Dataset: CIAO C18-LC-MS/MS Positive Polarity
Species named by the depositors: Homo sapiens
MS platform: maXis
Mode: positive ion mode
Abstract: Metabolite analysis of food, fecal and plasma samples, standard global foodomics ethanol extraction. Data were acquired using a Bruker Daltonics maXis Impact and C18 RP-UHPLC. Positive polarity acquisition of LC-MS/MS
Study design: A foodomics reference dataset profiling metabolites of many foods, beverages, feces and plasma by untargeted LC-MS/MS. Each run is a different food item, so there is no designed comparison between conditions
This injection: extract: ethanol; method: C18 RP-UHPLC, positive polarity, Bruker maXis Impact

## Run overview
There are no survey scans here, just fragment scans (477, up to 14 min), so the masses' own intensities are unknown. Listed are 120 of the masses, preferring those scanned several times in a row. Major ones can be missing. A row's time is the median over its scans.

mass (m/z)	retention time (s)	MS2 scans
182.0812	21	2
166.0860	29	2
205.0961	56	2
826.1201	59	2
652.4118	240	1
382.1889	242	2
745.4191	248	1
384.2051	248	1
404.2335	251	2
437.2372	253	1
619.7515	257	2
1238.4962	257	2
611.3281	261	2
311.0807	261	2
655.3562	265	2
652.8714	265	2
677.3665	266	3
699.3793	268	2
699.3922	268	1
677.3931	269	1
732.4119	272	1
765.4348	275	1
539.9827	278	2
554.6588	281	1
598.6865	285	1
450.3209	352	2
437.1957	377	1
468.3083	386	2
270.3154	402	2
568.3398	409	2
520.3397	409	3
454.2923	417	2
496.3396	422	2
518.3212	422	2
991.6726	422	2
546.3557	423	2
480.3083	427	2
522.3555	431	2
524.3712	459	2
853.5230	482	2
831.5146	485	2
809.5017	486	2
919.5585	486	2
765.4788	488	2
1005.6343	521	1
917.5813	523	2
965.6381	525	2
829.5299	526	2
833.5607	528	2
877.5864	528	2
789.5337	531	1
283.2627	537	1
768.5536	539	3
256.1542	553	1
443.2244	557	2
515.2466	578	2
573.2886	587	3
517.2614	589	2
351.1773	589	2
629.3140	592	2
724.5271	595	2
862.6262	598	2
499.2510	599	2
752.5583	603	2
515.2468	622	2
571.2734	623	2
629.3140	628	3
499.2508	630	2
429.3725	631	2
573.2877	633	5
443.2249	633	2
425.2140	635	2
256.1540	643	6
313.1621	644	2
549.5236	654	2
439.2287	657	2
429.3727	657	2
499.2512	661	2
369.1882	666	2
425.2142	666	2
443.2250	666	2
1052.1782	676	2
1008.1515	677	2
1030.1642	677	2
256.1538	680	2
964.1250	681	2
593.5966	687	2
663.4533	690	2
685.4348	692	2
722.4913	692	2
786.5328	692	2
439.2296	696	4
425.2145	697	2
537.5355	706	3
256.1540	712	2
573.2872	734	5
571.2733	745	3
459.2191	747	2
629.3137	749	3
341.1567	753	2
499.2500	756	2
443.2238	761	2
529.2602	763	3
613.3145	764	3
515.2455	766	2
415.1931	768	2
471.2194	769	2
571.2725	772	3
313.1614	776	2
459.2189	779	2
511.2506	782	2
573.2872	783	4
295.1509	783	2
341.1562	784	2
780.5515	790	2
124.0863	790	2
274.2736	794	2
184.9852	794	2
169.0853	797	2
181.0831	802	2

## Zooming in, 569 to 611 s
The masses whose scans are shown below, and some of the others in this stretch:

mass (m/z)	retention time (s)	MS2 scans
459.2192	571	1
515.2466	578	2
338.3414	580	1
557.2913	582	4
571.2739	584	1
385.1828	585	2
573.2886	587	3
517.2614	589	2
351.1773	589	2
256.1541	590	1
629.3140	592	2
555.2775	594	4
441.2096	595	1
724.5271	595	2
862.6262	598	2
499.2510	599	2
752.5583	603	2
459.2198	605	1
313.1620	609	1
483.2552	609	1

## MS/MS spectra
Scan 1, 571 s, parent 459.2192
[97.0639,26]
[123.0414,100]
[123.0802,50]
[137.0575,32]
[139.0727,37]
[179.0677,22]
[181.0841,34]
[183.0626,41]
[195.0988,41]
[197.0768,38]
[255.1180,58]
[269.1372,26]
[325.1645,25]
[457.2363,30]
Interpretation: Unassigned.

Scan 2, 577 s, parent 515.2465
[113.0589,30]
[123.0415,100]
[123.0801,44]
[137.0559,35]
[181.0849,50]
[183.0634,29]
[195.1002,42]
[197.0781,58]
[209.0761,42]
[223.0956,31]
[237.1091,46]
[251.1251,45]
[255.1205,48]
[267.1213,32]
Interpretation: Best ion formula, uncertain: C23H40NaO11+. A better scan would help confirm this.
Assigned peaks:
- 251.1251: C12H20NaO4+
- 223.0956: C12H15O4+
- 183.0634: C7H12NaO4+
- 113.0589: C6H9O2+

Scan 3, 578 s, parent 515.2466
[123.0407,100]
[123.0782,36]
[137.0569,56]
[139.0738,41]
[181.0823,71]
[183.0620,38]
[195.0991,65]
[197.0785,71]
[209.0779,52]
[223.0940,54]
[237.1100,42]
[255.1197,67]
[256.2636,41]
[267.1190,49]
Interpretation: Best ion formula, uncertain: C23H40NaO11+. A better scan would help confirm this.
Assigned peaks:
- 223.0940: C10H16NaO4+
- 183.0620: C7H12NaO4+
- 139.0738: C6H12NaO2+

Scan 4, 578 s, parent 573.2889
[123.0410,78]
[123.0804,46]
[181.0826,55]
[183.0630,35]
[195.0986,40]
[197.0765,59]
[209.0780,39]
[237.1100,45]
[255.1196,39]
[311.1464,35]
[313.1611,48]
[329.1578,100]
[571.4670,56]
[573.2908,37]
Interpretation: Unknown.

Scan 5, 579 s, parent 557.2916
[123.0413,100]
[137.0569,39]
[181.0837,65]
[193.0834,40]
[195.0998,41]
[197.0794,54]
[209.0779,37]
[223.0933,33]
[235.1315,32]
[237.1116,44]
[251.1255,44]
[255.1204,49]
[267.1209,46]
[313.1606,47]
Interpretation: Unassigned.

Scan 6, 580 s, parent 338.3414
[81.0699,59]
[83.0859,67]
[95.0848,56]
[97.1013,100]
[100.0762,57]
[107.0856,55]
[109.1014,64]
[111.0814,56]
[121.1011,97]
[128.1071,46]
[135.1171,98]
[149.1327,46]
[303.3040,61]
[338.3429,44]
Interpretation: Ion C22H44NO+, likely [M+H]+ of C22H43NO; structure open. Class: Fatty Acyls.
Assigned peaks:
- 338.3429: precursor
- 303.3040: C22H39+ loss of H2O + NH3
- 149.1327: C11H17+
- 135.1171: C10H15+
- 128.1071: C7H14NO+
- 121.1011: C9H13+
- 109.1014: C8H13+
- 107.0856: C8H11+
- 100.0762: C5H10NO+
- 97.1013: C7H13+
- 95.0848: C7H11+
- 83.0859: C6H11+
- 81.0699: C6H9+

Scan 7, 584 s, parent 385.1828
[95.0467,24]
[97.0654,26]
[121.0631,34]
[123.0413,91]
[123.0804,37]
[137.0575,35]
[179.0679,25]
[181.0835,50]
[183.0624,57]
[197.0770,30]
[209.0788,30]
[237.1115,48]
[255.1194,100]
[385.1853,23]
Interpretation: No annotation.

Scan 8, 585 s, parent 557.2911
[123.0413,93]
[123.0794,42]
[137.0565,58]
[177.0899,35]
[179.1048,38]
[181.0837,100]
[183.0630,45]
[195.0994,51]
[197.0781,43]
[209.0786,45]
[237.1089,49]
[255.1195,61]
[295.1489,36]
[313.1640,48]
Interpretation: Unknown.

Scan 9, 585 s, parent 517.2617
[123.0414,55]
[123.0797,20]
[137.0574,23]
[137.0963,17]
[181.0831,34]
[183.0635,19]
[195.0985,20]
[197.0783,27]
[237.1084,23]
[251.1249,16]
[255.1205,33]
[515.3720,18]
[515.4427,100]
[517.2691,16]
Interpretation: Small ions: 137.0963 C9H13O+.

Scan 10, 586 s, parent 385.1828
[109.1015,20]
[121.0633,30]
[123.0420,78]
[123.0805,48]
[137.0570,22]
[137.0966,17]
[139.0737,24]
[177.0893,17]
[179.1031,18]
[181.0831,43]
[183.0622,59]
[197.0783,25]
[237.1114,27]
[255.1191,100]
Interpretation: Small ions: 137.0966 C9H13O+, 109.1015 C8H13+.

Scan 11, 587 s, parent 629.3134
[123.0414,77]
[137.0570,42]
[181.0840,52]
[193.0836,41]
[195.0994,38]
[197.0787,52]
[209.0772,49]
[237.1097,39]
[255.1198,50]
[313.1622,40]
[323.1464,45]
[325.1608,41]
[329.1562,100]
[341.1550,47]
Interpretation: No annotation.

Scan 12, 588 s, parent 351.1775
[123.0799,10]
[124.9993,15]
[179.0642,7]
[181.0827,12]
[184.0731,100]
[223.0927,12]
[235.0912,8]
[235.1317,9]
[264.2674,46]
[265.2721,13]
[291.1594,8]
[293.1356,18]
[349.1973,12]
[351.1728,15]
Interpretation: Unassigned.

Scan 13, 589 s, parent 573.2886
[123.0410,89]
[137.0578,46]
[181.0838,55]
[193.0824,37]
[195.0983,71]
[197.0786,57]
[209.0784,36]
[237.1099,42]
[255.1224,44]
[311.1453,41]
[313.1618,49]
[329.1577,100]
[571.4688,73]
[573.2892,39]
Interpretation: Unknown.

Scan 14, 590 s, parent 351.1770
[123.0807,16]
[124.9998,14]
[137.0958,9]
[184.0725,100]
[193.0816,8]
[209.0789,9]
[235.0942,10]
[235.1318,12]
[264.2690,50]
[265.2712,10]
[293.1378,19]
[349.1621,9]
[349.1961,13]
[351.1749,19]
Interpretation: Small ions: 137.0958 C9H13O+.

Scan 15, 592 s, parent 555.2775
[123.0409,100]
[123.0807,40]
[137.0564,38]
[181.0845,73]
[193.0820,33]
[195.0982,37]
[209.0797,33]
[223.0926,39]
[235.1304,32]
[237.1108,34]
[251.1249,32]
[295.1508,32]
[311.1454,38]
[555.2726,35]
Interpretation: No confident match or formula.

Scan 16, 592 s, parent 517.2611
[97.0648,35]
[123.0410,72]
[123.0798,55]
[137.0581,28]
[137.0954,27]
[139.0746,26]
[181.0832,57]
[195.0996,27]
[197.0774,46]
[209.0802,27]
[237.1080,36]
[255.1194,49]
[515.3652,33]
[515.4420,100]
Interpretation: Small ions: 97.0648 C6H9O+.

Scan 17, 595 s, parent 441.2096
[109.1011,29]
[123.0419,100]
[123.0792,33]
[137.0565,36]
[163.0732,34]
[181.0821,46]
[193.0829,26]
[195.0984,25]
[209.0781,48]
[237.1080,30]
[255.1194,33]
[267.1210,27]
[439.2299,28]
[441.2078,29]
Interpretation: Ion C20H34NaO9+, likely [M+Na]+ of C20H34O9; structure open. A better scan would help confirm this.
Assigned peaks:
- 441.2078: precursor
- 193.0829: C9H14NaO3+
- 163.0732: C8H12NaO2+
- 109.1011: C8H13+

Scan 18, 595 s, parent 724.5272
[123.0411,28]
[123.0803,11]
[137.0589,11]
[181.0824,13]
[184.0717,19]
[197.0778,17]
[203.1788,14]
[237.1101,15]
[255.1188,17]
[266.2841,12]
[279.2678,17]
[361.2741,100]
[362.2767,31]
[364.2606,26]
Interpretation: Composition C41H75NO7P+; not identified further.
Assigned peaks:
- 364.2606: C18H39NO4P+
- 361.2741: C23H37O3+
- 279.2678: C19H35O+
- 266.2841: C18H36N+
- 203.1788: C15H23+

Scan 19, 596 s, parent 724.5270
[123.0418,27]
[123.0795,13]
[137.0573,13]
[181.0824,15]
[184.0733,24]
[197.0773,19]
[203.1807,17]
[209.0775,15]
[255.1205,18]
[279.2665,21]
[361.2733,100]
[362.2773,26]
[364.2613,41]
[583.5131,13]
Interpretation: Composition C41H75NO7P+; not identified further.

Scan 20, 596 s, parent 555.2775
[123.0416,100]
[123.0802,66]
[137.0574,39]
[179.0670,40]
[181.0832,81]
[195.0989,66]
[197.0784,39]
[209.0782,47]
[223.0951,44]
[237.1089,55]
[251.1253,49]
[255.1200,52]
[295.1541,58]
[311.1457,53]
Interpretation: Unassigned.

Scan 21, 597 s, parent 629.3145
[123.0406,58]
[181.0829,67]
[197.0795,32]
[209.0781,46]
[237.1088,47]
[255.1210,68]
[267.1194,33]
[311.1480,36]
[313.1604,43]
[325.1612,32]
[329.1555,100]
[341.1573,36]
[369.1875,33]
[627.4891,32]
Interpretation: No confident match or formula.

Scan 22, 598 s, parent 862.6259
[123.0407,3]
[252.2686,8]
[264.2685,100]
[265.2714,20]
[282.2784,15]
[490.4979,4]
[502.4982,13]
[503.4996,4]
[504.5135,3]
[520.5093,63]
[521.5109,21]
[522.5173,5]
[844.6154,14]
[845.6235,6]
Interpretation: C46H87NO13, seen as [M+H]+: Hex2Cer 18:1;O2/16:0.
Assigned peaks:
- 844.6154: C46H86NO12+ loss of H2O
- 520.5093: C34H66NO2+
- 504.5135: C34H66NO+
- 502.4982: C34H64NO+
- 490.4979: C33H64NO+
- 282.2784: C18H36NO+
- 264.2685: C18H34N+
- 252.2686: C17H34N+

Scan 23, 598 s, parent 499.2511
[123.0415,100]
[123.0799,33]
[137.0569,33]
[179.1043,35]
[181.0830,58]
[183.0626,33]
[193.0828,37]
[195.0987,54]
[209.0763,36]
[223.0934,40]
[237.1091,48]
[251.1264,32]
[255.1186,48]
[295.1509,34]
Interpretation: Unknown.

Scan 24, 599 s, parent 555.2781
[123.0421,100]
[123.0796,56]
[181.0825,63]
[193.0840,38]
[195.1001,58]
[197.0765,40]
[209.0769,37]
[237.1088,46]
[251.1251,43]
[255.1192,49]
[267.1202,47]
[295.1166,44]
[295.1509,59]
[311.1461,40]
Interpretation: Unassigned.

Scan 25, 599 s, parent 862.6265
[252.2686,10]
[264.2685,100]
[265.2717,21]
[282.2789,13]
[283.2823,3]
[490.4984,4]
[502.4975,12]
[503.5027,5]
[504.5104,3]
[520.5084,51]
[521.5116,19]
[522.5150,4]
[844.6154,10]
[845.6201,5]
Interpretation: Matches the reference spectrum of Hex2Cer 18:1;O2/16:0: C46H87NO13, ion [M+H]+.
Assigned peaks:
- 844.6154: C46H86NO12+ loss of H2O
- 520.5084: C34H66NO2+
- 502.4975: C34H64NO+
- 490.4984: C33H64NO+
- 282.2789: C18H36NO+
- 264.2685: C18H34N+
- 252.2686: C17H34N+

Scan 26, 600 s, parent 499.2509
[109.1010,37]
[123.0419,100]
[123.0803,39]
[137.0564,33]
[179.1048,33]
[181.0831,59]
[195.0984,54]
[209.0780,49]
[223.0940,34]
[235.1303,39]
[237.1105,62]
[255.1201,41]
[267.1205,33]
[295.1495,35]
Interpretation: Small ions: 109.1010 C8H13+.

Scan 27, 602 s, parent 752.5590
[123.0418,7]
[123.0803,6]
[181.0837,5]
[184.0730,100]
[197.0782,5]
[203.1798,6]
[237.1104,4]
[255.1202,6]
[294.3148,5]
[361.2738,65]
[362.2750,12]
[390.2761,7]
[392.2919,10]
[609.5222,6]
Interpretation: Composition C43H79NO7P+; not identified further. Class: Glycerophospholipids.
Assigned peaks:
- 392.2919: C20H43NO4P+
- 390.2761: C20H41NO4P+
- 361.2738: C23H37O3+
- 294.3148: C20H40N+
- 203.1798: C15H23+
- 184.0730: C5H15NO4P+

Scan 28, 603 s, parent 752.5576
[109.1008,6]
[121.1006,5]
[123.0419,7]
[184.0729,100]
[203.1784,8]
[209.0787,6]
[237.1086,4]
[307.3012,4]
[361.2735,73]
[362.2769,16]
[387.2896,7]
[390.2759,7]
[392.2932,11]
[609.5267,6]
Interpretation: Composition C43H79NO7P+; not identified further. Class: Glycerophospholipids.
Assigned peaks:
- 390.2759: C20H41NO4P+
- 387.2896: C25H39O3+
- 361.2735: C23H37O3+
- 203.1784: C15H23+
- 184.0729: C5H15NO4P+
- 121.1006: C9H13+
- 109.1008: C8H13+

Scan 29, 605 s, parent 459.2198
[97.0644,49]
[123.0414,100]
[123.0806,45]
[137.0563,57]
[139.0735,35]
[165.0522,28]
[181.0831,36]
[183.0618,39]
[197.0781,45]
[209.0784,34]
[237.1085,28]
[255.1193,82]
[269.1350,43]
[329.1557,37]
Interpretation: Best ion formula, uncertain: C20H36NaO10+. This ion alone may not settle the call.
Assigned peaks:
- 329.1557: C14H26NaO7+
- 269.1350: C12H22NaO5+
- 183.0618: C7H12NaO4+
- 165.0522: C7H10NaO3+
- 139.0735: C6H12NaO2+
- 97.0644: C6H9O+

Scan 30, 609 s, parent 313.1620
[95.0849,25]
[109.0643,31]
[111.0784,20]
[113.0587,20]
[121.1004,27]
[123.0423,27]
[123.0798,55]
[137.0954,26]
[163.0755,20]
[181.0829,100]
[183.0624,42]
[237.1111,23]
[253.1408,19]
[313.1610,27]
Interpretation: Best ion formula, uncertain: C14H26NaO6+. The call may need more than this one scan.
Assigned peaks:
- 313.1610: precursor
- 253.1408: C12H22NaO4+ loss of C2H4O2
- 183.0624: C7H12NaO4+
- 163.0755: C10H11O2+
- 137.0954: C9H13O+
- 121.1004: C9H13+
- 113.0587: C6H9O2+
- 111.0784: C5H12NaO+
- 109.0643: C7H9O+
- 95.0849: C7H11+

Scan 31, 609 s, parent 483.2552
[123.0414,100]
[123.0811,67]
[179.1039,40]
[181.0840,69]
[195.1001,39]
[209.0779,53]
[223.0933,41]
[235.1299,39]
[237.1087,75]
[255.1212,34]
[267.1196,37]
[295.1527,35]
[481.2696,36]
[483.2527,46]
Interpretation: No confident match or formula.

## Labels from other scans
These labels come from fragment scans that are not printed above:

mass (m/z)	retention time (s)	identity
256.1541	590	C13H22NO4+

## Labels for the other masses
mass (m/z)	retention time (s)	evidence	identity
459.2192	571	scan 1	unlabelled
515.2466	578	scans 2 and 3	tentatively C23H40NaO11+
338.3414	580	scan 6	probably C22H43NO [M+H]+
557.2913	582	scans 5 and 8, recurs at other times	unlabelled (perhaps background, or a peak's tail)
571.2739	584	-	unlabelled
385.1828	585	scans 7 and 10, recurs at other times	unlabelled (perhaps background, or a peak's tail)
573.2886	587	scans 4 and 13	unlabelled
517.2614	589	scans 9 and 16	unlabelled
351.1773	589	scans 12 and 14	unlabelled
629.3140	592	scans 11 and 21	unlabelled
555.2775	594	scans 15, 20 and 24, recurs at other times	unlabelled (perhaps background, or a peak's tail)
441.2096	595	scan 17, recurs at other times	probably C20H34O9 [M+Na]+ (perhaps background, or a peak's tail)
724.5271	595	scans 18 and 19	C41H75NO7P+
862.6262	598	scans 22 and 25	putatively Hex2Cer 18:1;O2/16:0, C46H87NO13 [M+H]+
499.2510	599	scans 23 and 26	unlabelled
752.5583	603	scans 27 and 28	C43H79NO7P+
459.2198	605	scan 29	tentatively C20H36NaO10+
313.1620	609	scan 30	tentatively C14H26NaO6+
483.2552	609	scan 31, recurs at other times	unlabelled (perhaps background, or a peak's tail)